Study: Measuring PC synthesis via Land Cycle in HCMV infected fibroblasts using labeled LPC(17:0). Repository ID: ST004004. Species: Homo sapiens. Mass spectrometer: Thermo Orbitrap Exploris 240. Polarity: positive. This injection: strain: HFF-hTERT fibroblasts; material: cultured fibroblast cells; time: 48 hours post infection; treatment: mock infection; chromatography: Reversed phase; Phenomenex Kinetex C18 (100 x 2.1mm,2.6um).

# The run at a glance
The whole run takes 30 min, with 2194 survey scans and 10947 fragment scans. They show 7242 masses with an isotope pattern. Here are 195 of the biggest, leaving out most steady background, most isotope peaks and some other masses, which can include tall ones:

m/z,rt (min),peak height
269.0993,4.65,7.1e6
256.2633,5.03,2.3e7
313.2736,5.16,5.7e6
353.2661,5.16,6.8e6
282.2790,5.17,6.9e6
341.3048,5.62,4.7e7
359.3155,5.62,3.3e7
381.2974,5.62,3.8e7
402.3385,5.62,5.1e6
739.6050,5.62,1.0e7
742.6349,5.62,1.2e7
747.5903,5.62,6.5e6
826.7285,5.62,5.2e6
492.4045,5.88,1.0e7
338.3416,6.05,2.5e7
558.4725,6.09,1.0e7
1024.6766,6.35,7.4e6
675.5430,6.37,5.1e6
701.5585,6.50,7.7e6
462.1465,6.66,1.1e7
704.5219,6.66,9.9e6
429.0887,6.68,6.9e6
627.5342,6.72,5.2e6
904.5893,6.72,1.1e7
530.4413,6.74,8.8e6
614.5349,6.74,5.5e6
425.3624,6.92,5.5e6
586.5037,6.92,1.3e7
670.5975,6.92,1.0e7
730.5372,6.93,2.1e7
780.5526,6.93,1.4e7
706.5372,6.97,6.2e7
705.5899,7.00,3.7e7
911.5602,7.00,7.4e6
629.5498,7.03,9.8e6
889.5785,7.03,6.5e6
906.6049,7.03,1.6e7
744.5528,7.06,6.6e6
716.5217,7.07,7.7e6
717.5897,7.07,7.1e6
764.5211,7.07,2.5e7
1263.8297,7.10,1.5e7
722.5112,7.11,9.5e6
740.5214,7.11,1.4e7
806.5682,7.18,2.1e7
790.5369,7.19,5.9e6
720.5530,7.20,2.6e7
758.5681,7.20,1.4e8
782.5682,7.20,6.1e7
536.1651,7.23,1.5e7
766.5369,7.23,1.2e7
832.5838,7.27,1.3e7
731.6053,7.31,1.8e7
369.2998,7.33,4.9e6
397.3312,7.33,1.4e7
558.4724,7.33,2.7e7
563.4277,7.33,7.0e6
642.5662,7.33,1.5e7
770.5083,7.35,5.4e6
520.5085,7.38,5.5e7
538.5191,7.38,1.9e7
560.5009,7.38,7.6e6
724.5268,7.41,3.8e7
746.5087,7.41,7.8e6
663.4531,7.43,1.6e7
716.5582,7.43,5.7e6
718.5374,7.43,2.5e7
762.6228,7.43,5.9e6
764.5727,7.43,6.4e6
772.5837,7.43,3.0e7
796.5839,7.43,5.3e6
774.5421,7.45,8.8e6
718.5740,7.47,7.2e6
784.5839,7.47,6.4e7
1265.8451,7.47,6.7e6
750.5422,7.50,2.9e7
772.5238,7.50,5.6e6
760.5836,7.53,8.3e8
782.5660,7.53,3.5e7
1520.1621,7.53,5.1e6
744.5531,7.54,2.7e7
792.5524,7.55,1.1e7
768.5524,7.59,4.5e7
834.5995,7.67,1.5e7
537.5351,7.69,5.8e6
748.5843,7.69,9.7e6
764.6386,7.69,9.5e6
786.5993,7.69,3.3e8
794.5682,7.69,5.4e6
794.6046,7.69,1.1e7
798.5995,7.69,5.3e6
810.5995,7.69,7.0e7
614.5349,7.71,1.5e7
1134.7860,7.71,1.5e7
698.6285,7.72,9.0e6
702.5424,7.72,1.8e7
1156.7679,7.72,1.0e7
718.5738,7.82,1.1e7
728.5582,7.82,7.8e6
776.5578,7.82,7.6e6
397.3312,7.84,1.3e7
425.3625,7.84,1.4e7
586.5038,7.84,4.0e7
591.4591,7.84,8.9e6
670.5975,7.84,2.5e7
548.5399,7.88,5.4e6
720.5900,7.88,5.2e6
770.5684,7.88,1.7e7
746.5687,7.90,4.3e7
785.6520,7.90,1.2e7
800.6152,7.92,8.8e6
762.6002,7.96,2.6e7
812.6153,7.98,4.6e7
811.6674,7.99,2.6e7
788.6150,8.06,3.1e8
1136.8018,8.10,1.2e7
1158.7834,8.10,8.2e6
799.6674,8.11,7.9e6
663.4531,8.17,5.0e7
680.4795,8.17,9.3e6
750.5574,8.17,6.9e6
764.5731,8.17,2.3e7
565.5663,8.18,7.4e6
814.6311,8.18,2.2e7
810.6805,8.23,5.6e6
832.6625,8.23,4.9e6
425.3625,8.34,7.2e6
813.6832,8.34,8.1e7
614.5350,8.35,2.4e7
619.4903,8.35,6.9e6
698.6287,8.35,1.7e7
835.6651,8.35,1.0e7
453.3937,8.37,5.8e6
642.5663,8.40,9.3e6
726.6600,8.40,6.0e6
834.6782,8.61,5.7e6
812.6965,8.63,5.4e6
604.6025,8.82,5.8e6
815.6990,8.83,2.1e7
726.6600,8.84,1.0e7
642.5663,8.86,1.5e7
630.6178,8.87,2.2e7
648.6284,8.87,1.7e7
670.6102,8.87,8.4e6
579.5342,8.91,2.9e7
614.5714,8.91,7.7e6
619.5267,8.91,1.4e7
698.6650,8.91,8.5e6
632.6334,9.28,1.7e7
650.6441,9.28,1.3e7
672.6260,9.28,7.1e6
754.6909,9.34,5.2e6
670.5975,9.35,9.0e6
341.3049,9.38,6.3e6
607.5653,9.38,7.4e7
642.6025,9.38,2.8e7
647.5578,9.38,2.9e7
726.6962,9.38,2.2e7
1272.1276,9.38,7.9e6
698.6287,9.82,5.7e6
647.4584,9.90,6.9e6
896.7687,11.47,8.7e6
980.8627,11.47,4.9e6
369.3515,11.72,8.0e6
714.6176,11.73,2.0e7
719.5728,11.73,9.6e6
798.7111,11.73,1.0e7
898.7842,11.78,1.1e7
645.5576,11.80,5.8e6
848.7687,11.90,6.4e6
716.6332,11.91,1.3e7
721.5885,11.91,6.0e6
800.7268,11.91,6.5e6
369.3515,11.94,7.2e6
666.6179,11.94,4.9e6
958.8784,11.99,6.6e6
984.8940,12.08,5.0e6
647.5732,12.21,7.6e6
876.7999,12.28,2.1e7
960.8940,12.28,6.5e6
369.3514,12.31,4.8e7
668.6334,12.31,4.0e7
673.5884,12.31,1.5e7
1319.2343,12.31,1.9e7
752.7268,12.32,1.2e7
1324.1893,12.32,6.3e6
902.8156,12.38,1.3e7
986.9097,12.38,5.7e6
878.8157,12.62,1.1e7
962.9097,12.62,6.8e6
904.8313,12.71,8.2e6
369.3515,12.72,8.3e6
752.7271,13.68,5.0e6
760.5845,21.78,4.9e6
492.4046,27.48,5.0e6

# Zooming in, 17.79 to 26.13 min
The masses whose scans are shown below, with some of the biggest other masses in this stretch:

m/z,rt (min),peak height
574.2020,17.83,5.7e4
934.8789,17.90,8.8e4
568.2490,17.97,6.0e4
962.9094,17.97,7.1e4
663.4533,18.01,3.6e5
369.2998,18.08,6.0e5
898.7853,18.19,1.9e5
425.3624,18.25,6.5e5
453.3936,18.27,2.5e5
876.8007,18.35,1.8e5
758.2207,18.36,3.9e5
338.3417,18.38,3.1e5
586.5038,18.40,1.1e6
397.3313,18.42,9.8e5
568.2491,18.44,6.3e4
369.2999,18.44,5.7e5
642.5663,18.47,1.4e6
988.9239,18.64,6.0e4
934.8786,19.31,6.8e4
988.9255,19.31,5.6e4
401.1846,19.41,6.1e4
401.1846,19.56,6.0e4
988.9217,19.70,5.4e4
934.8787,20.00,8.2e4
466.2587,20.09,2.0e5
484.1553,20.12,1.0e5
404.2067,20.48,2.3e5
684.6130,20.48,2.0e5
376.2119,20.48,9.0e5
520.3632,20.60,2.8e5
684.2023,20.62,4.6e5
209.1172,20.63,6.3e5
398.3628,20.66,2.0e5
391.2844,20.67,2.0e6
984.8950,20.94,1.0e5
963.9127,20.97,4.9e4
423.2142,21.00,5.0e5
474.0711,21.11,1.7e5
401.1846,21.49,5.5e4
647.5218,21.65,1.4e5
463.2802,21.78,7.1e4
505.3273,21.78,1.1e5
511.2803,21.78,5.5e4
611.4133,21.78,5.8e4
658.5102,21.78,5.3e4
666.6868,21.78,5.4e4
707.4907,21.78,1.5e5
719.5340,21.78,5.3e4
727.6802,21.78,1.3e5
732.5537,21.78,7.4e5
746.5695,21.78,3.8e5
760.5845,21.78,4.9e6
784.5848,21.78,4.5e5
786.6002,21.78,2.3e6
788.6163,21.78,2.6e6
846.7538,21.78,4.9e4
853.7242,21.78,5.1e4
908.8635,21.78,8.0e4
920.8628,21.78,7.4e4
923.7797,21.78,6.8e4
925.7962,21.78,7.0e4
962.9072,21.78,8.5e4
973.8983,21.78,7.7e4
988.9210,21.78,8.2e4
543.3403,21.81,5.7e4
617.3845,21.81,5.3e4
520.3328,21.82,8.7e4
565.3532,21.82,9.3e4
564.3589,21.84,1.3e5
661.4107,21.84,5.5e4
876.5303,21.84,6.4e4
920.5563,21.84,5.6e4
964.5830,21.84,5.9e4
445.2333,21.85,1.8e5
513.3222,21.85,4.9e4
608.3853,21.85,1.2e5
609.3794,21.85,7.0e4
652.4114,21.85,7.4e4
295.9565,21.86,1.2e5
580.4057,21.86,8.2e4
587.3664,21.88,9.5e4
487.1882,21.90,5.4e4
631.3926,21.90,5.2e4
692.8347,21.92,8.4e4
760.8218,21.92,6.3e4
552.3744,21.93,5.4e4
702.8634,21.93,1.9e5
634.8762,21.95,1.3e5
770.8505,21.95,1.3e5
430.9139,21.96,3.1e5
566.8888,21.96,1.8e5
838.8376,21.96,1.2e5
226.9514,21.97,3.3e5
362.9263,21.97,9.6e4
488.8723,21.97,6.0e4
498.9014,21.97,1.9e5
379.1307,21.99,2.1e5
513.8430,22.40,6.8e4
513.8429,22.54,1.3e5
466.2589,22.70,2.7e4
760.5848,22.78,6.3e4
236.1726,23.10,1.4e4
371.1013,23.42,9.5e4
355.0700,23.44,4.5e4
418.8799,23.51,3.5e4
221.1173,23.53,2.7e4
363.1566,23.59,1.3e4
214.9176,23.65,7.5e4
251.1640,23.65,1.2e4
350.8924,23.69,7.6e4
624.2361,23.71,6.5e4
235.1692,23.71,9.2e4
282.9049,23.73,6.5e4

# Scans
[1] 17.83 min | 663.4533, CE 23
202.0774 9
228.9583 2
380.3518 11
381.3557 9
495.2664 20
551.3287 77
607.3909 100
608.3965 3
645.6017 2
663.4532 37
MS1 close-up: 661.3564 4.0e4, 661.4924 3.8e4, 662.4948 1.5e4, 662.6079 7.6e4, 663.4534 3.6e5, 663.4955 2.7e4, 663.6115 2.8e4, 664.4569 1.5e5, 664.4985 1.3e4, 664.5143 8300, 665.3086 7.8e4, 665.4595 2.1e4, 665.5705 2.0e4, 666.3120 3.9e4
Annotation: [M+H]+ of C42H63O4P, probably Tris(2,4-di-tert-butylphenyl)phosphate, CC(C)(C)c1ccc(OP(=O)(Oc2ccc(C(C)(C)C)cc2C(C)(C)C)Oc2ccc(C(C)(C)C)cc2C(C)(C)C)c(C(C)(C)C)c1. Estimated probability 0.78. Class: Organic phosphoric acids and derivatives.
Annotated peaks: m/z 495.2664 C30H40O4P+; m/z 551.3287 C34H48O4P+; m/z 607.3909 C38H56O4P+; m/z 663.4532 C42H64O4P+ precursor
Candidates for C42H63O4P [M+H]+, with the chance of each: Tris(2,4-di-tert-butylphenyl)phosphate, CC(C)(C)c1ccc(OP(=O)(Oc2ccc(C(C)(C)C)cc2C(C)(C)C)Oc2ccc(C(C)(C)C)cc2C(C)(C)C)c(C(C)(C)C)c1, p=0.78; something else, p=0.22

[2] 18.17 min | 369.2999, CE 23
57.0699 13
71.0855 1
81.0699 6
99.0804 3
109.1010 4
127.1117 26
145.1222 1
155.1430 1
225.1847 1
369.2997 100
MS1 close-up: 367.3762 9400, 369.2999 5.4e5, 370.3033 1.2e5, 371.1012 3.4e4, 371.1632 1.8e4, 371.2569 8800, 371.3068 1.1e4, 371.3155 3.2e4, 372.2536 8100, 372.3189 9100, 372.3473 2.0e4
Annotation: The ion is C22H41O4+. Estimated probability 1.00. Class: Fatty Acyls. Possibly formed in the source.
Annotated peaks: m/z 57.0699 C4H9+; m/z 71.0855 C5H11+; m/z 81.0699 C6H9+; m/z 99.0804 C6H11O+; m/z 109.1010 C8H13+; m/z 127.1117 C8H15O+; m/z 145.1222 C8H17O2+; m/z 225.1847 C14H25O2+; m/z 369.2997 C22H41O4+ precursor

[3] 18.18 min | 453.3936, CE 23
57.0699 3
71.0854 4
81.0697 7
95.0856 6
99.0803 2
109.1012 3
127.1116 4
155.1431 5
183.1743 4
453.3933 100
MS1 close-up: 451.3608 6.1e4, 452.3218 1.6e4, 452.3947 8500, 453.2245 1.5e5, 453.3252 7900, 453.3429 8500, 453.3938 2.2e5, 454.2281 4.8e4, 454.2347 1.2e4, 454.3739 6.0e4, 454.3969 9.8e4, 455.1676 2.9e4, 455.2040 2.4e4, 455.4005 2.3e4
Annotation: The ion is C28H53O4+. Possibly formed in the source. Estimated probability 0.94.
Annotated peaks: m/z 57.0699 C4H9+; m/z 71.0854 C5H11+; m/z 81.0697 C6H9+; m/z 95.0856 C7H11+; m/z 99.0803 C6H11O+; m/z 109.1012 C8H13+; m/z 127.1116 C8H15O+; m/z 155.1431 C10H19O+; m/z 183.1743 C12H23O+; m/z 453.3933 C28H53O4+ precursor

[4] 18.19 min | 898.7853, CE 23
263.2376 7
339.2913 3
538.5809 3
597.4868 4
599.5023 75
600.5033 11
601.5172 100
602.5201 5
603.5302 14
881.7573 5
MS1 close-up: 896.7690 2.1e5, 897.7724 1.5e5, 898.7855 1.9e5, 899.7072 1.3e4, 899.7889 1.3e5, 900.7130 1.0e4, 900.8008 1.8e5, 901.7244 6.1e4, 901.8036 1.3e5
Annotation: Likely formula C57H100O6 ([M+NH4]+, ion C57H104NO6+). Estimated probability 0.96.
Annotated peaks: m/z 263.2376 C18H31O+; m/z 597.4868 C39H65O4+; m/z 599.5023 C39H67O4+; m/z 601.5172 C39H69O4+; m/z 881.7573 C57H101O6+

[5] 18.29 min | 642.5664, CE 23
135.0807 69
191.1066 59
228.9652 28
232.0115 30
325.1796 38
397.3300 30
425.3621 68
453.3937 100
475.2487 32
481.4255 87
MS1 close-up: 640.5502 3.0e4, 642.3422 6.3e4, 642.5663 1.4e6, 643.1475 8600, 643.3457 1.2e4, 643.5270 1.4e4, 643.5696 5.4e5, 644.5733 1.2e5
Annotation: Tentative composition C38H76NO6+.
Annotated peaks: m/z 135.0807 C9H11O+; m/z 191.1066 C12H15O2+; m/z 397.3300 C24H45O4+; m/z 425.3621 C26H49O4+; m/z 453.3937 C28H53O4+; m/z 481.4255 C30H57O4+

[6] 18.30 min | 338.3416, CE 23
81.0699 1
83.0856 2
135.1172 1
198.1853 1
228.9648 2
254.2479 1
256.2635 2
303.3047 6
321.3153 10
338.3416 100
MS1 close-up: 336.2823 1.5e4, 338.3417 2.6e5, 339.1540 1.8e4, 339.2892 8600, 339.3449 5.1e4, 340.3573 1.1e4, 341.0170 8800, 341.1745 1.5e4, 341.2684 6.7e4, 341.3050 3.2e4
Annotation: The ion is C22H44NO+. Estimated probability 0.99.
Annotated peaks: m/z 81.0699 C6H9+; m/z 83.0856 C6H11+; m/z 135.1172 C10H15+; m/z 198.1853 C12H24NO+; m/z 254.2479 C16H32NO+; m/z 256.2635 C16H34NO+; m/z 303.3047 C22H39+; m/z 321.3153 C22H41O+; m/z 338.3416 C22H44NO+ precursor

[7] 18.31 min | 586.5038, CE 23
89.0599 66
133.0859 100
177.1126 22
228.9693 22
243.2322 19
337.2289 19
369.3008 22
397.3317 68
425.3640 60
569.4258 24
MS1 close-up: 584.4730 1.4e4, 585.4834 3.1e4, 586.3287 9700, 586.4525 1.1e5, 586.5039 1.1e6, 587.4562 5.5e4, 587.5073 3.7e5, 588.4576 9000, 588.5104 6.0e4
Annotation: Tentative composition C34H68NO6+.
Annotated peaks: m/z 243.2322 C15H31O2+; m/z 369.3008 C22H41O4+; m/z 397.3317 C24H45O4+

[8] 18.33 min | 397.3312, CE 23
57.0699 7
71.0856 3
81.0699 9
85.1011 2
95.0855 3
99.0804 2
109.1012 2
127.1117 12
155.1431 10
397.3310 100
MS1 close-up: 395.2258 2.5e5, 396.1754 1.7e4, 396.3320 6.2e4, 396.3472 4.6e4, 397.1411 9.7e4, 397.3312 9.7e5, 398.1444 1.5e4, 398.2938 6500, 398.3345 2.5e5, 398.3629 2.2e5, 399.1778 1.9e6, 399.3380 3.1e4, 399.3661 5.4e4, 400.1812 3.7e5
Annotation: The ion is C24H45O4+. Estimated probability 0.99. Class: Fatty Acyls. Possibly formed in the source.
Annotated peaks: m/z 57.0699 C4H9+; m/z 71.0856 C5H11+; m/z 81.0699 C6H9+; m/z 85.1011 C6H13+; m/z 95.0855 C7H11+; m/z 99.0804 C6H11O+; m/z 109.1012 C8H13+; m/z 127.1117 C8H15O+; m/z 155.1431 C10H19O+; m/z 397.3310 C24H45O4+ precursor

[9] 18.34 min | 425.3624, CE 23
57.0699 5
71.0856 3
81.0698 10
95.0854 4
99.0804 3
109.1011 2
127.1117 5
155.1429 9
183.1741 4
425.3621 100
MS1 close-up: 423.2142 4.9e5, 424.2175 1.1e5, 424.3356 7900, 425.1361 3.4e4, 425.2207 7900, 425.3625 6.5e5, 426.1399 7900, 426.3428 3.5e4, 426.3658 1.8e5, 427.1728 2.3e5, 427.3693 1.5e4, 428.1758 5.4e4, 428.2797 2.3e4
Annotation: The ion is C26H49O4+. Possibly formed in the source. Estimated probability 1.00.
Annotated peaks: m/z 57.0699 C4H9+; m/z 71.0856 C5H11+; m/z 81.0698 C6H9+; m/z 95.0854 C7H11+; m/z 99.0804 C6H11O+; m/z 109.1011 C8H13+; m/z 127.1117 C8H15O+; m/z 155.1429 C10H19O+; m/z 183.1741 C12H23O+; m/z 425.3621 C26H49O4+ precursor

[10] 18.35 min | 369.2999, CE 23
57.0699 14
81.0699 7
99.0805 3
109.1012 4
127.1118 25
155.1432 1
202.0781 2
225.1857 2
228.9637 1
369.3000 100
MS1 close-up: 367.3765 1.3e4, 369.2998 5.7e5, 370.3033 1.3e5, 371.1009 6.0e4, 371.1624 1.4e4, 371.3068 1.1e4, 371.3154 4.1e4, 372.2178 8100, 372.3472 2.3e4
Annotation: The ion is C22H41O4+. Estimated probability 1.00. Class: Fatty Acyls.
Annotated peaks: m/z 57.0699 C4H9+; m/z 81.0699 C6H9+; m/z 99.0805 C6H11O+; m/z 109.1012 C8H13+; m/z 127.1118 C8H15O+; m/z 155.1432 C10H19O+; m/z 225.1857 C14H25O2+; m/z 369.3000 C22H41O4+ precursor

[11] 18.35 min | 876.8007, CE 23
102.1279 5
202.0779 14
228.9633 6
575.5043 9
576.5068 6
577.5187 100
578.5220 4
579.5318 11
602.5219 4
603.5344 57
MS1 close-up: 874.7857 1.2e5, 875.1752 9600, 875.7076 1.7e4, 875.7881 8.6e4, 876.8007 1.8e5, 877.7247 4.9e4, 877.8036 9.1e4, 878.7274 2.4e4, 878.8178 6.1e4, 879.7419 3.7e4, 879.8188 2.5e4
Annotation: Lipid: TG 52:2 (C55H102O6, [M+NH4]+). Sum composition; the individual chains are not resolved.
Annotated peaks: m/z 102.1279 C6H16N+; m/z 575.5043 C37H67O4+; m/z 577.5187 C37H69O4+; m/z 603.5344 C39H71O4+

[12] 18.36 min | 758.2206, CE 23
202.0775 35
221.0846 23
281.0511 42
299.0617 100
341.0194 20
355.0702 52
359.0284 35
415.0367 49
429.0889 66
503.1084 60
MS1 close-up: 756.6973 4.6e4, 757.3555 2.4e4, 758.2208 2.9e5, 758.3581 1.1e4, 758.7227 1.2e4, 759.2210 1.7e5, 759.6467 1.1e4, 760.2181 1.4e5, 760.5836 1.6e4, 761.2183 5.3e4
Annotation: Unassigned.

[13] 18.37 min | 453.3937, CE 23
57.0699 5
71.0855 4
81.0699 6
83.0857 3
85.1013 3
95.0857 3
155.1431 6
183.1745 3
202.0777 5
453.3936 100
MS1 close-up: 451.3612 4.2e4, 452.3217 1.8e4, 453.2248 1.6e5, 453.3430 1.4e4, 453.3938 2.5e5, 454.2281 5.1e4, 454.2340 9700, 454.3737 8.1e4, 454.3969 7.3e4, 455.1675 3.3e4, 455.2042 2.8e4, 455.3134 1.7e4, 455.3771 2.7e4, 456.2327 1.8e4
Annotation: The ion is C28H53O4+. Possibly formed in the source. Estimated probability 0.94.
Annotated peaks: m/z 57.0699 C4H9+; m/z 71.0855 C5H11+; m/z 81.0699 C6H9+; m/z 83.0857 C6H11+; m/z 85.1013 C6H13+; m/z 95.0857 C7H11+; m/z 155.1431 C10H19O+; m/z 183.1745 C12H23O+; m/z 453.3936 C28H53O4+ precursor

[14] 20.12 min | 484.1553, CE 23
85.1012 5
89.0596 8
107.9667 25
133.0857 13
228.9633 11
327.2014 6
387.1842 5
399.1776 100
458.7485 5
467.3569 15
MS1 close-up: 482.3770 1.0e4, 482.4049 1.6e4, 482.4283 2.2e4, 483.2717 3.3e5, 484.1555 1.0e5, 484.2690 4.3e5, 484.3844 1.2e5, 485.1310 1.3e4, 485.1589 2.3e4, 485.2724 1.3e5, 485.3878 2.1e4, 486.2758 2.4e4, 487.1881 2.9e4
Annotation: No annotation. The spectrum may be mixed.

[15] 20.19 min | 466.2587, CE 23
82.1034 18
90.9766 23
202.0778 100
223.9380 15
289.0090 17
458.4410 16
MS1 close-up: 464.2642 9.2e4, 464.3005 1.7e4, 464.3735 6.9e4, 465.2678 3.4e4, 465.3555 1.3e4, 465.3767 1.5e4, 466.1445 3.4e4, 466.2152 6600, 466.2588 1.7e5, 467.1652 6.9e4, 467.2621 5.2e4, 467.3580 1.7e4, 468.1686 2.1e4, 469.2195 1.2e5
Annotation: Tentative formulas, best first: C28H36NO5+ 0.09.

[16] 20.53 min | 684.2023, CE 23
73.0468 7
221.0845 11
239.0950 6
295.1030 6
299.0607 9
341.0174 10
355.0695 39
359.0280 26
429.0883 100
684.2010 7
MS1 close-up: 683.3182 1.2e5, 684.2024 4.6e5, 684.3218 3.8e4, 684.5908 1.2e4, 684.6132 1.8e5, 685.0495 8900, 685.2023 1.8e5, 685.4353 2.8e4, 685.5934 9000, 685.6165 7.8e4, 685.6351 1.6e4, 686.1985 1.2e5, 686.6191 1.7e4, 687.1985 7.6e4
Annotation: Likely siloxane background ion. Estimated probability 0.95.

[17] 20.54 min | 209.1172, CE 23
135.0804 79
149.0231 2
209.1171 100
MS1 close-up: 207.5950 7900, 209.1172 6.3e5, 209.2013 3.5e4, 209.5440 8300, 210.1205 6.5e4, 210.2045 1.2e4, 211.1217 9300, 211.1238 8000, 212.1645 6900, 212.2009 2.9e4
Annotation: Likely formula C12H16O3 ([M+H]+, ion C12H17O3+). Estimated probability 0.84.
Annotated peaks: m/z 135.0804 C9H11O+; m/z 209.1171 C12H17O3+ precursor

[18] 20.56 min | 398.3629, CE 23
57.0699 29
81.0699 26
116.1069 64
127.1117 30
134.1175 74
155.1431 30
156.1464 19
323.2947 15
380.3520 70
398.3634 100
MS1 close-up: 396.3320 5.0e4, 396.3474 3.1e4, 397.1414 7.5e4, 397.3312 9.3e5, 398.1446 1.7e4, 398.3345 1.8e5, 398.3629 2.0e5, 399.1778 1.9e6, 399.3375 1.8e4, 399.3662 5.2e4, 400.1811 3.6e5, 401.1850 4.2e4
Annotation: A weak lead: FA 18:1 amide of diisopropanolamine, C24H47NO3, [M+H]+. Estimated probability 0.56. The spectrum may be mixed.
Annotated peaks: m/z 57.0699 C4H9+; m/z 81.0699 C6H9+; m/z 116.1069 C6H14NO+; m/z 127.1117 C8H15O+; m/z 134.1175 C6H16NO2+; m/z 155.1431 C10H19O+; m/z 323.2947 C21H39O2+; m/z 380.3520 C24H46NO2+; m/z 398.3634 C24H48NO3+ precursor

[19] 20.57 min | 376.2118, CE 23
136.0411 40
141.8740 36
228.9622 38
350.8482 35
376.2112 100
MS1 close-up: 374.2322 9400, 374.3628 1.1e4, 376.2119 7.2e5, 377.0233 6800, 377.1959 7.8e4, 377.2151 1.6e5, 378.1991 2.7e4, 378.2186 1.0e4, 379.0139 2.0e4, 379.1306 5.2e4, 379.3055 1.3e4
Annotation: Tentative composition C21H30NO5+. A better scan would help confirm this. Some main peaks are unassigned, so the spectrum may be mixed.

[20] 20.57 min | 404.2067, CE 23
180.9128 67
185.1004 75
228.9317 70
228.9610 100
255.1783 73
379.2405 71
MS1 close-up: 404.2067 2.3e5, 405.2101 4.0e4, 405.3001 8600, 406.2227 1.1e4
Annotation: Tentative composition C22H30NO6+. A better scan would help confirm this. Some main peaks are unassigned, so the spectrum may be mixed.

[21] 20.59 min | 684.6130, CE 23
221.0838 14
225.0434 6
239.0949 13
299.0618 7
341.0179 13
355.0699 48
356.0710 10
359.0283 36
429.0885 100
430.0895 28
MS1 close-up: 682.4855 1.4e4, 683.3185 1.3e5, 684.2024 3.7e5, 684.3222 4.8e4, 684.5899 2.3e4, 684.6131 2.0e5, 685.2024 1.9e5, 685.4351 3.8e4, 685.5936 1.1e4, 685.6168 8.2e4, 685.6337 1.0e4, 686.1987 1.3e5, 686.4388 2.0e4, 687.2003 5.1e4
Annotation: Likely siloxane background ion. Estimated probability 0.95. The spectrum may be mixed.

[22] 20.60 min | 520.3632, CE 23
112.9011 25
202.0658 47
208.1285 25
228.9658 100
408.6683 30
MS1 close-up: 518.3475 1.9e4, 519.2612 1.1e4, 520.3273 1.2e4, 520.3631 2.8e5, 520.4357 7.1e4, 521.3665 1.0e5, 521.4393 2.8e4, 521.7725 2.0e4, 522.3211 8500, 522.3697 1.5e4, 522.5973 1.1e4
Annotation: Tentative composition C30H50NO6+. Some main peaks are unassigned, so the spectrum may be mixed.

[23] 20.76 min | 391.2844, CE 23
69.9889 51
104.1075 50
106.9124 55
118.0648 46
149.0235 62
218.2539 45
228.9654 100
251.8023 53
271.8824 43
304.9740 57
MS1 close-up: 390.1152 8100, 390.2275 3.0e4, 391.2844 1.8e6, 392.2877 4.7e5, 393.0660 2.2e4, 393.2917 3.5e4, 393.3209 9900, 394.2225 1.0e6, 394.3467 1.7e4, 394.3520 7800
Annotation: Tentative composition C24H39O4+. A better scan would help confirm this. Some main peaks are unassigned, so the spectrum may be mixed.

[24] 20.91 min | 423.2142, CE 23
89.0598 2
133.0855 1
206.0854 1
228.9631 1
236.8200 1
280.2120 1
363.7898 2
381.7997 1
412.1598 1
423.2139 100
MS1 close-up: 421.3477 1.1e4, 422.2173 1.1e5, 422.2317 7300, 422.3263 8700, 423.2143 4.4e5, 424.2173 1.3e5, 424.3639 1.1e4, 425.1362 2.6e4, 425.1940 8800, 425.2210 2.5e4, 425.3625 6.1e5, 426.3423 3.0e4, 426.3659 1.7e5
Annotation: Unassigned.

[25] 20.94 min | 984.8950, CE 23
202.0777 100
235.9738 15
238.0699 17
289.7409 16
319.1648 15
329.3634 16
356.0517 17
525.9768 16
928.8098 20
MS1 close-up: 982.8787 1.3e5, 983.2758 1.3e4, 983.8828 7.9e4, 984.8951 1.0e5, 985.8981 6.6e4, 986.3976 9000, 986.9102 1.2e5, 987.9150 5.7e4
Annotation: Tentative composition C63H118NO6+.

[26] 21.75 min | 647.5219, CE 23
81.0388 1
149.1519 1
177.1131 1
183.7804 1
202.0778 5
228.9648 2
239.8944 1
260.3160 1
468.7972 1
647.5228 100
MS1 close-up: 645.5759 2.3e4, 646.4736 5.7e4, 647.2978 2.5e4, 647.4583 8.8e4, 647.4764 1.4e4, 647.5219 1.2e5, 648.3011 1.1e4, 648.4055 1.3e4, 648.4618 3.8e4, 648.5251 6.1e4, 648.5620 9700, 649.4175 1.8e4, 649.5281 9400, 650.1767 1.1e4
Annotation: Tentative composition C38H72NaO6+. Another ion of the same compound would help confirm this. The spectrum may be mixed.

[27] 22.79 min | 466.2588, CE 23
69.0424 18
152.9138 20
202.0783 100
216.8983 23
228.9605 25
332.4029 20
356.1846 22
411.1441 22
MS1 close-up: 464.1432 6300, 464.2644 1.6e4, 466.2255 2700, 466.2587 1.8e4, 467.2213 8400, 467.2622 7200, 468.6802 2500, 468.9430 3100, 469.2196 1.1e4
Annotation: Tentative formulas, best first: C28H36NO5+ 0.28.

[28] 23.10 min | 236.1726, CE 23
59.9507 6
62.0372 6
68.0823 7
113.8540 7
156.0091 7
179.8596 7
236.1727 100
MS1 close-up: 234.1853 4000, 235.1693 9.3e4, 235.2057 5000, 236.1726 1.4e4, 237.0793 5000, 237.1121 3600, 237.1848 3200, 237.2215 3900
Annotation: Tentative composition C15H23O2+. What was isolated is the M+1 isotope of that ion.

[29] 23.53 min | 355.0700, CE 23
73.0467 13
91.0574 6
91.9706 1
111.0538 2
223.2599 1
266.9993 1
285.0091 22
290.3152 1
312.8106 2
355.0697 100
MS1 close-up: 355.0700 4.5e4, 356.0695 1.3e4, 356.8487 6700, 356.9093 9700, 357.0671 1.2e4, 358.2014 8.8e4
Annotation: Likely siloxane background ion. Estimated probability 0.95.

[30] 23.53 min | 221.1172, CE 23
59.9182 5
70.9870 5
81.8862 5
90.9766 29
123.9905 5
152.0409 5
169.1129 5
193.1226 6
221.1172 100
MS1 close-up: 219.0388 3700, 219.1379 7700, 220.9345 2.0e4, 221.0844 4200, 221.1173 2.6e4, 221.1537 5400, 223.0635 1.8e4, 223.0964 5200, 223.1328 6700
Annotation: Tentative composition C13H17O3+. Possibly formed in the source. The spectrum may be mixed.

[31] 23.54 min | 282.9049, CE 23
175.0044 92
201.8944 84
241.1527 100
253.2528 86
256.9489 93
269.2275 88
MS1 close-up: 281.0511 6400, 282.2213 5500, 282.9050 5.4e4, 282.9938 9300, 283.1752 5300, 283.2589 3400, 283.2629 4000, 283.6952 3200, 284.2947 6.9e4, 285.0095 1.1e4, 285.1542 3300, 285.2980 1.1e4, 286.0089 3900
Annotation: Likely inorganic or metal-containing ion. A better scan would help confirm this. Estimated probability 0.78.

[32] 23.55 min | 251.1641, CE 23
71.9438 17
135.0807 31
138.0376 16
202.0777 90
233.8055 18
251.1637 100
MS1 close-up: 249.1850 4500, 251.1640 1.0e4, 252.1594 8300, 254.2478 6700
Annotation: Tentative composition C15H23O3+.

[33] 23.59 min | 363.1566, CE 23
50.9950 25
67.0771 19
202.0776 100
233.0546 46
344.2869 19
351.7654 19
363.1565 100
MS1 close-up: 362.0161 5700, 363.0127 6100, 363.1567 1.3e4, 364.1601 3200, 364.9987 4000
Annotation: Tentative composition C21H24NaO4+. Another ion of the same compound would help confirm this. Some main peaks are unassigned, so the spectrum may be mixed.

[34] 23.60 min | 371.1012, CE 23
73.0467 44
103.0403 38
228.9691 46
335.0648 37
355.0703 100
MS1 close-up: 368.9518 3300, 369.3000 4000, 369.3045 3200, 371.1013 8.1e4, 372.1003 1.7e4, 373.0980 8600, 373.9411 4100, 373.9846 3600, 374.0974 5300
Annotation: Likely siloxane background ion. A better scan would help confirm this. Estimated probability 0.93.

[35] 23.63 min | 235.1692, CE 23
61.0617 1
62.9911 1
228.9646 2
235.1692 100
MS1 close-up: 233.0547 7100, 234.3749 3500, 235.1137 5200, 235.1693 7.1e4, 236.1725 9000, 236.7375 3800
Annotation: Tentative composition C15H23O2+.

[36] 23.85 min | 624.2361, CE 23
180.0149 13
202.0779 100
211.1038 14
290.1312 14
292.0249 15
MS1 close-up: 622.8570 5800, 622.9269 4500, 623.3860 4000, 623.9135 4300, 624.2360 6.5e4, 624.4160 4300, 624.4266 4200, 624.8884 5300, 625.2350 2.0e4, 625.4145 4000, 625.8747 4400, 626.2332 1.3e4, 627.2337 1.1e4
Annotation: No annotation.

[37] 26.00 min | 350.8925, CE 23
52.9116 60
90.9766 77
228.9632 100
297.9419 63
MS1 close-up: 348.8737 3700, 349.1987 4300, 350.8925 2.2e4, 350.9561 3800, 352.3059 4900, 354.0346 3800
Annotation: Likely inorganic or metal-containing ion. Estimated probability 0.65.

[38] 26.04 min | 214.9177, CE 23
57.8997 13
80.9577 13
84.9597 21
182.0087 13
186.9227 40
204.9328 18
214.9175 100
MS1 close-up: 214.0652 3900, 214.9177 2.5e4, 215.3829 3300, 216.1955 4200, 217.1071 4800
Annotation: Likely inorganic or metal-containing ion. Estimated probability 0.80.

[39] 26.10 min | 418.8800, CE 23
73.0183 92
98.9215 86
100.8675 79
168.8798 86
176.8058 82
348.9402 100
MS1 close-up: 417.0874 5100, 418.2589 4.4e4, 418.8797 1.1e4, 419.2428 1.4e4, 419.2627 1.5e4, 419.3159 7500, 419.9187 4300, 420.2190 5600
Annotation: Likely inorganic or metal-containing ion. Estimated probability 0.65. The spectrum may be mixed.

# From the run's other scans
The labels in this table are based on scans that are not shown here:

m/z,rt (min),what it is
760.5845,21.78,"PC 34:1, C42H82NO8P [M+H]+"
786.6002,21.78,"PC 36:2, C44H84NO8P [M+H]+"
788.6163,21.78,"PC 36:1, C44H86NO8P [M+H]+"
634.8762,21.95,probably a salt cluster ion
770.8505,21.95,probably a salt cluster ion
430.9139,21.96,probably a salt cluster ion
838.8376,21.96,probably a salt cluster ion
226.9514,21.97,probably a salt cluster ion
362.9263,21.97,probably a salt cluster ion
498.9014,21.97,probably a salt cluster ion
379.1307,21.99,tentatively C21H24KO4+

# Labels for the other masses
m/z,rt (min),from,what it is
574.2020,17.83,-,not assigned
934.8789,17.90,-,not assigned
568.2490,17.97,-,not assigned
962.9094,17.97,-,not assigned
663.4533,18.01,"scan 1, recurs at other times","likely Tris(2,4-di-tert-butylphenyl)phosphate, C42H63O4P [M+H]+, usually a lab contaminant (perhaps background, or a peak's tail)"
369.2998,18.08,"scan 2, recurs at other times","C22H41O4+ (perhaps background, or a peak's tail)"
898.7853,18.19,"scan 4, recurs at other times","probably C57H100O6 [M+NH4]+ (perhaps background, or a peak's tail)"
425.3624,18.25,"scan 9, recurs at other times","C26H49O4+ (perhaps background, or a peak's tail)"
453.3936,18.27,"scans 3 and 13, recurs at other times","C28H53O4+ (perhaps background, or a peak's tail)"
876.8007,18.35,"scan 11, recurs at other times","TG 52:2, C55H102O6 [M+NH4]+ (perhaps background, or a peak's tail)"
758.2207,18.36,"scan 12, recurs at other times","not assigned (perhaps background, or a peak's tail)"
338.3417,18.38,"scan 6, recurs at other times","C22H44NO+ (perhaps background, or a peak's tail)"
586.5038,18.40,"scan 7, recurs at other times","tentatively C34H68NO6+ (perhaps background, or a peak's tail)"
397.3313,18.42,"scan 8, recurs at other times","C24H45O4+ (perhaps background, or a peak's tail)"
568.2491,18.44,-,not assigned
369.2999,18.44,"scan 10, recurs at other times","C22H41O4+ (perhaps background, or a peak's tail)"
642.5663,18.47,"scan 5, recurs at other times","tentatively C38H76NO6+ (perhaps background, or a peak's tail)"
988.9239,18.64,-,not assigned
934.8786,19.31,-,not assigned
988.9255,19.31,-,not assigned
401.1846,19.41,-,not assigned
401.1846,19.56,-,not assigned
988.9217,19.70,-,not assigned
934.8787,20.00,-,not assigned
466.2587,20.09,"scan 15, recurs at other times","not assigned (perhaps background, or a peak's tail)"
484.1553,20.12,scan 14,not assigned
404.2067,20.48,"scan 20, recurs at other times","tentatively C22H30NO6+ (the spectrum may be mixed) (perhaps background, or a peak's tail)"
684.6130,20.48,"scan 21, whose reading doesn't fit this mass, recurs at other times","not assigned (perhaps background, or a peak's tail)"
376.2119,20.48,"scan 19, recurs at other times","tentatively C21H30NO5+ (the spectrum may be mixed) (perhaps background, or a peak's tail)"
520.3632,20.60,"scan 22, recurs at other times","tentatively C30H50NO6+ (the spectrum may be mixed) (perhaps background, or a peak's tail)"
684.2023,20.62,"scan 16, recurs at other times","probably a siloxane background ion (perhaps background, or a peak's tail)"
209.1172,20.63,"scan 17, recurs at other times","probably C12H16O3 [M+H]+ (perhaps background, or a peak's tail)"
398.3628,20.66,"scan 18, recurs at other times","tentatively FA 18:1 amide of diisopropanolamine, C24H47NO3 [M+H]+ (the spectrum may be mixed), usually a lab contaminant (perhaps background, or a peak's tail)"
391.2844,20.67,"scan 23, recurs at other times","tentatively C24H39O4+ (the spectrum may be mixed) (perhaps background, or a peak's tail)"
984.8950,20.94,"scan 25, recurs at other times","tentatively C63H118NO6+ (perhaps background, or a peak's tail)"
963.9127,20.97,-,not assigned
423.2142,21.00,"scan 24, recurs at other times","not assigned (perhaps background, or a peak's tail)"
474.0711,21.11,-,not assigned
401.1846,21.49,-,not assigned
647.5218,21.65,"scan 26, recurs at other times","tentatively C38H72NaO6+ (the spectrum may be mixed) (perhaps background, or a peak's tail)"
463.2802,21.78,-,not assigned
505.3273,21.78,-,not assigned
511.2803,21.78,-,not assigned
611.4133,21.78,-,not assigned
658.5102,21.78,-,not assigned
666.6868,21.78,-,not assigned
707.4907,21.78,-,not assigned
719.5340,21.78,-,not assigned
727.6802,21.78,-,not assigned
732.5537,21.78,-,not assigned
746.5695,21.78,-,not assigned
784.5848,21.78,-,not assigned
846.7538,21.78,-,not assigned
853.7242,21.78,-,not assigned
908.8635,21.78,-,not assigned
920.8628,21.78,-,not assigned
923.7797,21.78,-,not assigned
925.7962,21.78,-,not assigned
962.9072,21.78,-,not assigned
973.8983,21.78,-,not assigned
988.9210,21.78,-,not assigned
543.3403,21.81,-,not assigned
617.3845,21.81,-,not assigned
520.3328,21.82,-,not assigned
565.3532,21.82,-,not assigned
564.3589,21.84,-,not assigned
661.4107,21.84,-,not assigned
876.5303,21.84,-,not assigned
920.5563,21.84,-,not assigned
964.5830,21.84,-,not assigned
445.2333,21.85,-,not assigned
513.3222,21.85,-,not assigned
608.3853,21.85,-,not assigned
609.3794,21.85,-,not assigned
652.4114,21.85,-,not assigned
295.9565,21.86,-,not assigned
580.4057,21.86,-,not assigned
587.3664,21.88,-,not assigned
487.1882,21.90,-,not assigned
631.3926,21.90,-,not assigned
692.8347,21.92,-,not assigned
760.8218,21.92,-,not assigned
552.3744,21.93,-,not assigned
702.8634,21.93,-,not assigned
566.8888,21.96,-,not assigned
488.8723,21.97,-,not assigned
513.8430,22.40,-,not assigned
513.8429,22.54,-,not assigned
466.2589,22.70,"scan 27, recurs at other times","not assigned (perhaps background, or a peak's tail)"
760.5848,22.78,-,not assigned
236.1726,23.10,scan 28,perhaps an isotope peak of C15H23O2+
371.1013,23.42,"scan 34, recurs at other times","probably a siloxane background ion (perhaps background, or a peak's tail)"
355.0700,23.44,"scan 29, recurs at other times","probably a siloxane background ion (perhaps background, or a peak's tail)"
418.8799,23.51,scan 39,probably an inorganic or metal-containing ion
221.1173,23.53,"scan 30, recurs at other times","tentatively C13H17O3+ (the spectrum may be mixed) (perhaps background, or a peak's tail)"
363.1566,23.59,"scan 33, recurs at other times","tentatively C21H24NaO4+ (the spectrum may be mixed) (perhaps background, or a peak's tail)"
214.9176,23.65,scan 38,probably an inorganic or metal-containing ion
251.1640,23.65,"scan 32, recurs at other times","tentatively C15H23O3+ (perhaps background, or a peak's tail)"
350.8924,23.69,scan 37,probably an inorganic or metal-containing ion
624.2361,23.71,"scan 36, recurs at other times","not assigned (perhaps background, or a peak's tail)"
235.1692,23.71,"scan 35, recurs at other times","tentatively C15H23O2+ (perhaps background, or a peak's tail)"
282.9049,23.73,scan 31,probably an inorganic or metal-containing ion